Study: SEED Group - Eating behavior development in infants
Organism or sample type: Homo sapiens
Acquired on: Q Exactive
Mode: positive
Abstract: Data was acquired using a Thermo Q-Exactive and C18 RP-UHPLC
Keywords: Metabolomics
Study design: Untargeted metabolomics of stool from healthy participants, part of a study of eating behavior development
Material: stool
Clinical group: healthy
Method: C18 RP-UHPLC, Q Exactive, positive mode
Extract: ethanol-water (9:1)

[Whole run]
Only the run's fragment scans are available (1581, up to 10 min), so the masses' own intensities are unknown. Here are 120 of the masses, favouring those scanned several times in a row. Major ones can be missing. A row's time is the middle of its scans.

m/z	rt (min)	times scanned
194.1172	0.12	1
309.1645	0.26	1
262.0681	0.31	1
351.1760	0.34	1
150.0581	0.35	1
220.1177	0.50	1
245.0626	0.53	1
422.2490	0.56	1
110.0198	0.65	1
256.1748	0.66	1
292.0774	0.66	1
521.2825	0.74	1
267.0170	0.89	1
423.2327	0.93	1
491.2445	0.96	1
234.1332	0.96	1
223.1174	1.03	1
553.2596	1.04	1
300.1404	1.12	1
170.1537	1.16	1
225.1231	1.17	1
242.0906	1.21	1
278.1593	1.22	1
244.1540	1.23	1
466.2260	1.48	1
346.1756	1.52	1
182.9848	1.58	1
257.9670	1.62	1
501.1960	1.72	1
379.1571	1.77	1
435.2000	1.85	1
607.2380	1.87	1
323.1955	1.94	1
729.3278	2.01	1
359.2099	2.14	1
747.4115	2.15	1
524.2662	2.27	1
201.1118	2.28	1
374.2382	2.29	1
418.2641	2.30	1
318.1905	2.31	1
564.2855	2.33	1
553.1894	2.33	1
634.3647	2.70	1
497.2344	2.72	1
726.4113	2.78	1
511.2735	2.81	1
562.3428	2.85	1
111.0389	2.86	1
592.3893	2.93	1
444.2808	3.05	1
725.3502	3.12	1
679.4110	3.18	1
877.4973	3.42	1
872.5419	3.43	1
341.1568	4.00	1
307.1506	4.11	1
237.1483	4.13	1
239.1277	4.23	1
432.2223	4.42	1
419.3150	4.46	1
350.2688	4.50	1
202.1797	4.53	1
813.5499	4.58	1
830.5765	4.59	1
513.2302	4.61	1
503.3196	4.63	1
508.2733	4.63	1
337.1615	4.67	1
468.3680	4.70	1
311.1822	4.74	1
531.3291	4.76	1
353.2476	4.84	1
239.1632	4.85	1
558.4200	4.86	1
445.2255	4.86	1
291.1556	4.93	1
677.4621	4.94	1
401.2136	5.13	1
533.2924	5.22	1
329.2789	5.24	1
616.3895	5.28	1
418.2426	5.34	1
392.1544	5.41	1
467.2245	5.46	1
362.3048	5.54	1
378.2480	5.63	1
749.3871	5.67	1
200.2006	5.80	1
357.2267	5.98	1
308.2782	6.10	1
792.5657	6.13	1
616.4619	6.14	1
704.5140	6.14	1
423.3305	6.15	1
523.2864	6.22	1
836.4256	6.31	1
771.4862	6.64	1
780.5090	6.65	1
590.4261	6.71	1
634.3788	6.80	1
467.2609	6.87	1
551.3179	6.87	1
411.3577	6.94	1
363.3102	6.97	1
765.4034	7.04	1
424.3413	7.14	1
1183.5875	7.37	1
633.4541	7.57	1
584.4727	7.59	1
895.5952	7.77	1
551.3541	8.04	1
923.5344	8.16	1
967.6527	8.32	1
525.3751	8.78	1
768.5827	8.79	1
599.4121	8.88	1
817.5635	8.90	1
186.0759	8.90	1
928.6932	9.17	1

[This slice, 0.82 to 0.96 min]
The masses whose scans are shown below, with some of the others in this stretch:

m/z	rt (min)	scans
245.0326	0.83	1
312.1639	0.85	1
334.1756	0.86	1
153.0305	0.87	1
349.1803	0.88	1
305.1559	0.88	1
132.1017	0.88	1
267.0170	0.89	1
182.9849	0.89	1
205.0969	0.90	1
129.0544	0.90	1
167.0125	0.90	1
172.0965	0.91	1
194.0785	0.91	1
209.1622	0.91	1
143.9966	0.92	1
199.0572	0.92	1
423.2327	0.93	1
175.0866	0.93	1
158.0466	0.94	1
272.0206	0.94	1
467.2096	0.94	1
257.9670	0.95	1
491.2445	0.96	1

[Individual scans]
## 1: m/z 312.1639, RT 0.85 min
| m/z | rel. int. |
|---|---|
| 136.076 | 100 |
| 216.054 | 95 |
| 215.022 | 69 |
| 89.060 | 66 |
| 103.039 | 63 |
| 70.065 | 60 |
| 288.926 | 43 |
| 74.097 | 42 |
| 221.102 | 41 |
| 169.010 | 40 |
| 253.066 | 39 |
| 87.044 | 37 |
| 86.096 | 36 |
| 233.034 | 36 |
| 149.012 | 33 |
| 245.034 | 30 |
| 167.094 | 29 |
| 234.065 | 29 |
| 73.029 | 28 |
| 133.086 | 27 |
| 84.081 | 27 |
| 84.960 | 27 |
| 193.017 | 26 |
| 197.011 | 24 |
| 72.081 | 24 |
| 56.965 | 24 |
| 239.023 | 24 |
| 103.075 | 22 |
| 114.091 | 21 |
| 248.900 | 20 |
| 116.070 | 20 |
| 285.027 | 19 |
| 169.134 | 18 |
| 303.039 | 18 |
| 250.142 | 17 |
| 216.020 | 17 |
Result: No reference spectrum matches. Formula: undetermined. Precursor loses C3H9NO2 to 221.102. Low-mass fragments fit 136.076 C8H10NO+, 116.070 C5H10NO2+, 114.091 C6H12NO+, 103.075 C5H11O2+, 103.039 C4H7O3+, 89.060 C4H9O2+, 87.044 C4H7O2+, 86.096 C5H12N+, 84.081 C5H10N+, 74.097 C4H12N+, 73.029 C3H5O2+, 72.081 C4H10N+, 70.065 C4H8N+. Possible markers: 136.076 (tyrosine immonium), 89.060 (polyethylene glycol unit), 86.096 (leucine or isoleucine immonium).

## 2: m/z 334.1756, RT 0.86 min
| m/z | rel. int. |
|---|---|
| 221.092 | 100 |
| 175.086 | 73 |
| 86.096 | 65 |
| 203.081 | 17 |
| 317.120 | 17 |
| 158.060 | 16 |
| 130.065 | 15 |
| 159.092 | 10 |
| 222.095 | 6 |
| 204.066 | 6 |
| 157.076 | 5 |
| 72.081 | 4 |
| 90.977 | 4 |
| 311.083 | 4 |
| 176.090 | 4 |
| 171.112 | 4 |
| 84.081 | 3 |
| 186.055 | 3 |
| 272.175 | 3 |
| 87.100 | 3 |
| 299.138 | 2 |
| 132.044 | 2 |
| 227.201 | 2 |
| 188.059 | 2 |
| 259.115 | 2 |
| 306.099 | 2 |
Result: C17H24N3O4+; most likely C17H23N3O4 as [M+H]+. No structure assigned.
Peaks: 72.081 C4H10N+; 86.096 C5H12N+; 130.065 C9H8N+; 157.076 C10H9N2+; 158.060 C10H8NO+; 159.092 C10H11N2+; 175.086 C10H11N2O+; 203.081 C11H11N2O2+; 204.066 C11H10NO3+; 221.092 C11H13N2O3+
Candidates for C17H23N3O4 [M+H]+, with the chance of each: CC(C)CC(N)C(=O)NC(CC1C(=O)Nc2ccccc21)C(=O)O (in silico) (0.11); not listed (0.89)

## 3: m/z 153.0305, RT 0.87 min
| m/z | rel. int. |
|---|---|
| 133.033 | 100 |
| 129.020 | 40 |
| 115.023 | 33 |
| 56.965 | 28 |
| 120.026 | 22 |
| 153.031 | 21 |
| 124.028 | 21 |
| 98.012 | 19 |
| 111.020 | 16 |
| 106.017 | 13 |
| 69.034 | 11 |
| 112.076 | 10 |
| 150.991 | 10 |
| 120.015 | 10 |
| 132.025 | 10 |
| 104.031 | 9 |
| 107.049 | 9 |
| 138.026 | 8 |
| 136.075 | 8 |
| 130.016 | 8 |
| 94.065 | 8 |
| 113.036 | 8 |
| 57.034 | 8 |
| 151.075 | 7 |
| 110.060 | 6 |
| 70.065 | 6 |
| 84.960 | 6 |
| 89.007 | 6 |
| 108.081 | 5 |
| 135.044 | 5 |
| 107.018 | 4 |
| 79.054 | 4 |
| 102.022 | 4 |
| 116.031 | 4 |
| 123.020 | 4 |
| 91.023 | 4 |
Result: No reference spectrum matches. Formula: undetermined. Precursor loses C2H2O to 111.020. Low-mass fragments fit 69.034 C4H5O+, 57.034 C3H5O+.

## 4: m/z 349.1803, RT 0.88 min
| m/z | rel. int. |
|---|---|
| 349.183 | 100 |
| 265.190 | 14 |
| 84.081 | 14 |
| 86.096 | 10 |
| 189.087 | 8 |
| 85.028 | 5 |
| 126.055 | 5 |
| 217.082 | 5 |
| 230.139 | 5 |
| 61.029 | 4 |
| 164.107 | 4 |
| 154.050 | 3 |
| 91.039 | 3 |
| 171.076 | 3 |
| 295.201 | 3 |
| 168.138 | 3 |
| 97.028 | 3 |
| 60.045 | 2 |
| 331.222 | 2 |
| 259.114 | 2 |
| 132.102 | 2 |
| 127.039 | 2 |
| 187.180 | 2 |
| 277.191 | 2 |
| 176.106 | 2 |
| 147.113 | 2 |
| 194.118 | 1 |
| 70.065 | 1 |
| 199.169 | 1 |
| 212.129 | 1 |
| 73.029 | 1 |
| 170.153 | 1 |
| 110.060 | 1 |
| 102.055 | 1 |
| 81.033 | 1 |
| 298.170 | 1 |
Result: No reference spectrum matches. Formula: undetermined. Low-mass fragments fit 171.076 C7H11N2O3+, 168.138 C10H18NO+, 164.107 C10H14NO+, 147.113 C6H15N2O2+, 132.102 C6H14NO2+, 127.039 C6H7O3+, 126.055 C6H8NO2+, 110.060 C6H8NO+, 102.055 C4H8NO2+, 97.028 C5H5O2+, 91.039 C3H7O3+, 86.096 C5H12N+, 85.028 C4H5O2+, 84.081 C5H10N+, 81.033 C5H5O+, 73.029 C3H5O2+, 70.065 C4H8N+, 61.029 C2H5O2+, 60.045 C2H6NO+. Possible markers: 86.096 (leucine or isoleucine immonium), 84.081 (lysine or pipecolate immonium).

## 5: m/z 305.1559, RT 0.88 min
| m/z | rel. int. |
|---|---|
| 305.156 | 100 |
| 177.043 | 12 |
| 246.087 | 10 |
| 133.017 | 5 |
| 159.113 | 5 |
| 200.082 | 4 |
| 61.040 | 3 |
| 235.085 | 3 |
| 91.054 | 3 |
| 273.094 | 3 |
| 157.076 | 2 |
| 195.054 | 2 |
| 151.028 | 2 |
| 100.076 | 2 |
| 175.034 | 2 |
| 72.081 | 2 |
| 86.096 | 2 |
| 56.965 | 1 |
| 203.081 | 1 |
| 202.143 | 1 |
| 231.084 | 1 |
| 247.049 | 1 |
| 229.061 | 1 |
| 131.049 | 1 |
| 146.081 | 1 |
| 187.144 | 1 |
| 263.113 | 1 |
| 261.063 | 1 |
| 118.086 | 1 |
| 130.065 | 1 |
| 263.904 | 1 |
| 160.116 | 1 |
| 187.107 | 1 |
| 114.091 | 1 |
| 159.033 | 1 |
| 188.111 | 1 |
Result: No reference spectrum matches. Formula: undetermined. Low-mass fragments fit 100.076 C5H10NO+, 91.054 C7H7+, 86.096 C5H12N+, 72.081 C4H10N+. Possible markers: 91.054 (benzyl or tropylium).

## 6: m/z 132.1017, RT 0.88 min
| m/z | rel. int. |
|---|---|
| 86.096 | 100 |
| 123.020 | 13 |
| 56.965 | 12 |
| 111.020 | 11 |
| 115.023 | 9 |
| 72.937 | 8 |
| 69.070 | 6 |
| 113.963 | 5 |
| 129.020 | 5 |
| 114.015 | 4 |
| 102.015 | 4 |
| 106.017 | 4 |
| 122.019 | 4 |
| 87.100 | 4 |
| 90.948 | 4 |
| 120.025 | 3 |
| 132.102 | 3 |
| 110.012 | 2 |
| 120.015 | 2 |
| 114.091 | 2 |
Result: C6H14NO2+; most likely C6H13NO2 as [M+H]+. No structure assigned. Likely class: Carboxylic acids and derivatives.
Peaks: 69.070 C5H9+ (loss of CH5NO2); 86.096 C5H12N+ (loss of CH2O2); 132.102 C6H14NO2+ precursor
Candidates for C6H13NO2 [M+H]+, with the chance of each: Leucine, CC(C)CC(N)C(=O)O (0.08); Isoleucine, CCC(C)C(N)C(=O)O (0.03); not listed (0.89)

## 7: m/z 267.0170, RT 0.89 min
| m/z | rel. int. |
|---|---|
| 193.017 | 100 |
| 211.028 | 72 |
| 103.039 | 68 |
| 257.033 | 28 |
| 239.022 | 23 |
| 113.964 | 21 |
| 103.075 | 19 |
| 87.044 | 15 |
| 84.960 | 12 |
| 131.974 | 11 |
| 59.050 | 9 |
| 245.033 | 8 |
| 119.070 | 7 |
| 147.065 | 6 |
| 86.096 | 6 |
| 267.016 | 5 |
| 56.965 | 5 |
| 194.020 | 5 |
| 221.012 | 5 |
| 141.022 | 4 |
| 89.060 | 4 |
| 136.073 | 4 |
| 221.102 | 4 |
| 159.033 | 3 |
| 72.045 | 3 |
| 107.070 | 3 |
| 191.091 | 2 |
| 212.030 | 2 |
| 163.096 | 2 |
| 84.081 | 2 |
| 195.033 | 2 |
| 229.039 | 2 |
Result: Likely metal adduct ion. This scan alone may not settle the call.

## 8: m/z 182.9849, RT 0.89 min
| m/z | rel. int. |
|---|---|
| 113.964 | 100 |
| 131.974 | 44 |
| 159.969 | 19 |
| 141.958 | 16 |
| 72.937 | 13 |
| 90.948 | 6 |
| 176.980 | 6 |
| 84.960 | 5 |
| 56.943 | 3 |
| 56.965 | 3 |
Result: Likely inorganic or metal-containing ion.

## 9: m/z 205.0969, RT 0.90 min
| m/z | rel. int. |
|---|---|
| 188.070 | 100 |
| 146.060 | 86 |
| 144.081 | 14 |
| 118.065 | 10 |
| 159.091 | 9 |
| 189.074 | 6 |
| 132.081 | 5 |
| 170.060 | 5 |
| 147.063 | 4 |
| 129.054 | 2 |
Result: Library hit: Tryptophan; C11H12N2O2; [M+H]+; [nH]1cc(CC(N)C(=O)O)c2ccccc12. The isomer O=C(O)CNCc1c[nH]c2ccccc12 fits about as well. (Organoheterocyclic compounds / Indoles and derivatives).
Peaks: 118.065 C8H8N+ (loss of C3H5NO2); 132.081 C9H10N+ (loss of C2H3NO2); 144.081 C10H10N+ (loss of CH3NO2); 146.060 C9H8NO+ (loss of C2H5NO); 159.091 C10H11N2+ (loss of CH2O2); 170.060 C11H8NO+ (loss of H2O + NH3); 188.070 C11H10NO2+ (loss of NH3)

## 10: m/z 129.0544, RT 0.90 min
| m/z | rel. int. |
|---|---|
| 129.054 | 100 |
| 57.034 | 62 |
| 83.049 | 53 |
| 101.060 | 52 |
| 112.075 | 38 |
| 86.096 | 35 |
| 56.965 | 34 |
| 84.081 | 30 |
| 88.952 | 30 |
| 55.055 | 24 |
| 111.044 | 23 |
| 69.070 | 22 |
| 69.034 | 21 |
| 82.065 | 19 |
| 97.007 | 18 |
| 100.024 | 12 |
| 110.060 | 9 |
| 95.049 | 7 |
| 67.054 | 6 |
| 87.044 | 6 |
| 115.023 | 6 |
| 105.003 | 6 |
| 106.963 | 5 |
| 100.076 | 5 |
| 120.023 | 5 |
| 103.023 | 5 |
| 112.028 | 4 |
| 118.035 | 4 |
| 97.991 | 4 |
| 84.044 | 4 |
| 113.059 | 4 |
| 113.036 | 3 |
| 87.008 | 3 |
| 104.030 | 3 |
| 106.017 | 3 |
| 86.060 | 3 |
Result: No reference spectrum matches. Formula: undetermined. Precursor loses H2O to 111.044, CO to 101.060, CH2O2 to 83.049, C2H2O3 to 55.055. Low-mass fragments fit 113.059 C6H9O2+, 111.044 C6H7O2+, 101.060 C5H9O2+, 95.049 C6H7O+, 87.044 C4H7O2+, 87.008 C3H3O3+, 84.044 C4H6NO+, 83.049 C5H7O+, 69.070 C5H9+, 69.034 C4H5O+, 67.054 C5H7+, 57.034 C3H5O+, 55.055 C4H7+.

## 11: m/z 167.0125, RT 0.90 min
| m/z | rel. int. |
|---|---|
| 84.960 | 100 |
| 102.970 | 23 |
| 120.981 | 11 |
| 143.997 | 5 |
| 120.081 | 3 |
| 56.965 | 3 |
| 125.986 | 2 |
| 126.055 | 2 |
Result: Likely inorganic or metal-containing ion.

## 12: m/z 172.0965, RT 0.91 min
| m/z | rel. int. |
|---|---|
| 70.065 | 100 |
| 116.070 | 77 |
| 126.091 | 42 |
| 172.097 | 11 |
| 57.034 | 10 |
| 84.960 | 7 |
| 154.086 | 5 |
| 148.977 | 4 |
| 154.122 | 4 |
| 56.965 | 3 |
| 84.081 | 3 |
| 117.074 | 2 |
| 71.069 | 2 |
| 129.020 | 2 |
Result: C8H14NO3+; most likely C8H13NO3 as [M+H]+. No structure assigned. Likely class: Carboxylic acids and derivatives.
Peaks: 57.034 C3H5O+; 70.065 C4H8N+; 116.070 C5H10NO2+ (loss of C3H4O); 126.091 C7H12NO+ (loss of CH2O2); 154.086 C8H12NO2+ (loss of H2O); 172.097 C8H14NO3+ precursor
Candidates for C8H13NO3 [M+H]+, with the chance of each: 1-propanoylproline, CCC(=O)N1CCCC1C(=O)O (0.33); not listed (0.67)

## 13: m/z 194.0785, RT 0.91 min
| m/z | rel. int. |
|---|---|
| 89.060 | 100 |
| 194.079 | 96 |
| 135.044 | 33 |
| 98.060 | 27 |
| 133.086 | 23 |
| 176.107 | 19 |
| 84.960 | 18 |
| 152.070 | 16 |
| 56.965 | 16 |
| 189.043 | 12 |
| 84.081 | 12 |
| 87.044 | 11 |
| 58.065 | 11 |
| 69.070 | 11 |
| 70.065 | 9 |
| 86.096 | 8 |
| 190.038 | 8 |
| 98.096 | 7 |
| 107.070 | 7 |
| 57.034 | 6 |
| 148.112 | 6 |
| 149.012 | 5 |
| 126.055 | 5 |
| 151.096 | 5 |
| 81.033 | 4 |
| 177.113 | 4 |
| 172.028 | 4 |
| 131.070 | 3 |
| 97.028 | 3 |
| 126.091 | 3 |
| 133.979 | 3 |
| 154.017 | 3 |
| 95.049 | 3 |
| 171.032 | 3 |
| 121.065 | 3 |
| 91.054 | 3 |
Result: Comes out with scan 12, and the two masses fit one molecule, C8H13NO3, as [M+H]+ there and [M+Na]+ here. So this ion is probably C8H13NNaO3+.
Peaks: 57.034 C3H5O+; 58.065 C3H8N+; 69.070 C5H9+; 70.065 C4H8N+; 81.033 C5H5O+; 84.081 C5H10N+; 86.096 C5H12N+; 87.044 C4H7O2+; 89.060 C4H9O2+; 98.060 C5H8NO+ (loss of C3H5NaO2); 98.096 C6H12N+ (loss of C2HNaO3); 107.070 C4H11O3+ (loss of C4H2NNa); 126.055 C6H8NO2+ (loss of C2H5NaO); 135.044 C8H7O2+; 152.070 C8H10NO2+; 194.079 C8H13NNaO3+ precursor

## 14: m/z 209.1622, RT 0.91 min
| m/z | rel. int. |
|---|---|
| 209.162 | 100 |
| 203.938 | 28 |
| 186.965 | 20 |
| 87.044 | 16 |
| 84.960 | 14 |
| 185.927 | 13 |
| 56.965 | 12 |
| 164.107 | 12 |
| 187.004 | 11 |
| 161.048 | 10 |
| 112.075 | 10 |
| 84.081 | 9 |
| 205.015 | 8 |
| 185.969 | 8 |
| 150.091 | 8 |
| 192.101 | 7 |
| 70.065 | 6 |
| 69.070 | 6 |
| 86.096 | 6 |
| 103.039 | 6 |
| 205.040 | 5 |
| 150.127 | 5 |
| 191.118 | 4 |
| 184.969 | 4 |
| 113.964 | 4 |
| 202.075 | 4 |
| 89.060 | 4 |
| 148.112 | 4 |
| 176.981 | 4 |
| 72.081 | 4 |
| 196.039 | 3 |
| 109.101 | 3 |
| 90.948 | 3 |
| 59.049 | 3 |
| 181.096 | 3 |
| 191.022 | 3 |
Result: Composition C10H22N2NaO+; not identified further. This ion alone may not settle the call.

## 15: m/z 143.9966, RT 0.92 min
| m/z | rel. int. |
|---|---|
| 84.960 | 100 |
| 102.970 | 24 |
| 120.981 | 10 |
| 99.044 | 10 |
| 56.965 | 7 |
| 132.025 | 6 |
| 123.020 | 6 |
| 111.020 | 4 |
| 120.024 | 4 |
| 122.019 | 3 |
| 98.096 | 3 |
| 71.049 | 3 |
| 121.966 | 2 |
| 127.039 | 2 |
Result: Likely inorganic or metal-containing ion. This scan alone may not settle the call.

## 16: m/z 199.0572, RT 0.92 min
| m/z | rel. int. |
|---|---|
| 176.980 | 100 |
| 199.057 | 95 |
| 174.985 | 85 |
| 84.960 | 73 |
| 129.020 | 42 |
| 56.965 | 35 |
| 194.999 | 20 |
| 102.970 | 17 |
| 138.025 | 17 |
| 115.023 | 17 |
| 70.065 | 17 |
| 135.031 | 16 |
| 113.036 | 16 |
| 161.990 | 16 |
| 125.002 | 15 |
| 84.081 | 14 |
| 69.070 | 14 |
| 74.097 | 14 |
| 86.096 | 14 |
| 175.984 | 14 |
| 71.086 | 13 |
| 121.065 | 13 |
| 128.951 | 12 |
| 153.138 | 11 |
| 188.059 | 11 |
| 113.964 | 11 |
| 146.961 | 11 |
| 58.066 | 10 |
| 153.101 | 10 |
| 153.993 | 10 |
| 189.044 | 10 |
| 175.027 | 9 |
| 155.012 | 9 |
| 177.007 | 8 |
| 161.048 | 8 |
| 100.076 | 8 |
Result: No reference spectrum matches. Formula: undetermined. Low-mass fragments fit 71.086 C5H11+, 69.070 C5H9+.

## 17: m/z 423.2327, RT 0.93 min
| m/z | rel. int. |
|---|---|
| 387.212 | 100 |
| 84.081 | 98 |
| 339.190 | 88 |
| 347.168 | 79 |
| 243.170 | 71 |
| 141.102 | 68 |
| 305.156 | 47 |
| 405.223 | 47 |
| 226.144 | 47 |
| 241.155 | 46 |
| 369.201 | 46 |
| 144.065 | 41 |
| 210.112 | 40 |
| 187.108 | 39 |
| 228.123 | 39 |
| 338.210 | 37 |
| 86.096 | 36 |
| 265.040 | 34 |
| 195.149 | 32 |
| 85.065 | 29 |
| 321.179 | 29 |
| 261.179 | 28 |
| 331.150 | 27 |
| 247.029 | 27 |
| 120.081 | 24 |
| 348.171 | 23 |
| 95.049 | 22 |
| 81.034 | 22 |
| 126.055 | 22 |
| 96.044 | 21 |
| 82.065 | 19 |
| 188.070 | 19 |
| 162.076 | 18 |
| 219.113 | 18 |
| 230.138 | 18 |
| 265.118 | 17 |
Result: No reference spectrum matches. Formula: undetermined. Precursor loses H2O to 405.223, 2 H2O to 387.212, 3 H2O to 369.201, C6H12O6 to 243.170. Low-mass fragments fit 162.076 C6H12NO4+, 144.065 C6H10NO3+, 141.102 C7H13N2O+, 126.055 C6H8NO2+, 120.081 C8H10N+, 96.044 C5H6NO+, 95.049 C6H7O+, 86.096 C5H12N+, 85.065 C5H9O+, 84.081 C5H10N+, 82.065 C5H8N+, 81.034 C5H5O+. Possible markers: 120.081 (phenylalanine immonium), 86.096 (leucine or isoleucine immonium), 84.081 (lysine or pipecolate immonium).

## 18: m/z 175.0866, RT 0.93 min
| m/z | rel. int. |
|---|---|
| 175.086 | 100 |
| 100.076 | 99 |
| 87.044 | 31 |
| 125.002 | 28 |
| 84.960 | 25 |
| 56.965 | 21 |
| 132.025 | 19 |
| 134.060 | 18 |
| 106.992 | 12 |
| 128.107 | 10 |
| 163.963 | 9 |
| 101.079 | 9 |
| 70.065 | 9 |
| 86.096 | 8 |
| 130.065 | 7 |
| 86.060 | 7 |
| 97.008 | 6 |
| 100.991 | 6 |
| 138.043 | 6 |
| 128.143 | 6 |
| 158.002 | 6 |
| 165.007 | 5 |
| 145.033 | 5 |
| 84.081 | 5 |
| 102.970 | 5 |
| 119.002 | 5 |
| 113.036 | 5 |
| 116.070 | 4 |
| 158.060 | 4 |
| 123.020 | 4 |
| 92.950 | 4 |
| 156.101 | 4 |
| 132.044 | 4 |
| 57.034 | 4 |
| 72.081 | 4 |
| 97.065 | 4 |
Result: Tentative composition C10H11N2O+.

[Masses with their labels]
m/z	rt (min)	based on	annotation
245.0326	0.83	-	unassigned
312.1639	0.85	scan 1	unassigned
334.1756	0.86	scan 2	probably C17H23N3O4 [M+H]+
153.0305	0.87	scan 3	unassigned
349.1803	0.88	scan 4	unassigned
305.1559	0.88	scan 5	unassigned
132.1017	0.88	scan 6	probably C6H13NO2 [M+H]+
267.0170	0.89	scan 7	probably a metal adduct ion
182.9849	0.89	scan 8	probably an inorganic or metal-containing ion
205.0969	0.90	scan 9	putatively Tryptophan or an isomer, C11H12N2O2 [M+H]+
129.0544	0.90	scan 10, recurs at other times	unassigned (perhaps background, or a peak's tail)
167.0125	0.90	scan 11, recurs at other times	probably an inorganic or metal-containing ion (perhaps background, or a peak's tail)
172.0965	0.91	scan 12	probably C8H13NO3 [M+H]+
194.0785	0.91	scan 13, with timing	probably [M+Na]+ of the molecule that gives 172.0965 (C8H13NO3)
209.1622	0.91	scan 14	probably C10H22N2NaO+
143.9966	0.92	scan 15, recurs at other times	probably an inorganic or metal-containing ion (perhaps background, or a peak's tail)
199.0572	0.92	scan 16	unassigned
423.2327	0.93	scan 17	unassigned
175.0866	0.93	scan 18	tentatively C10H11N2O+
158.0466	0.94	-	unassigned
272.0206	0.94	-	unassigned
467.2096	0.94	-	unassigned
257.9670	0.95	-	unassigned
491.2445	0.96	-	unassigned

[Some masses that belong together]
- At 0.91 min, 2 masses probably come from one molecule, C8H13NO3: 172.0965 [M+H]+ and 194.0785 [M+Na]+.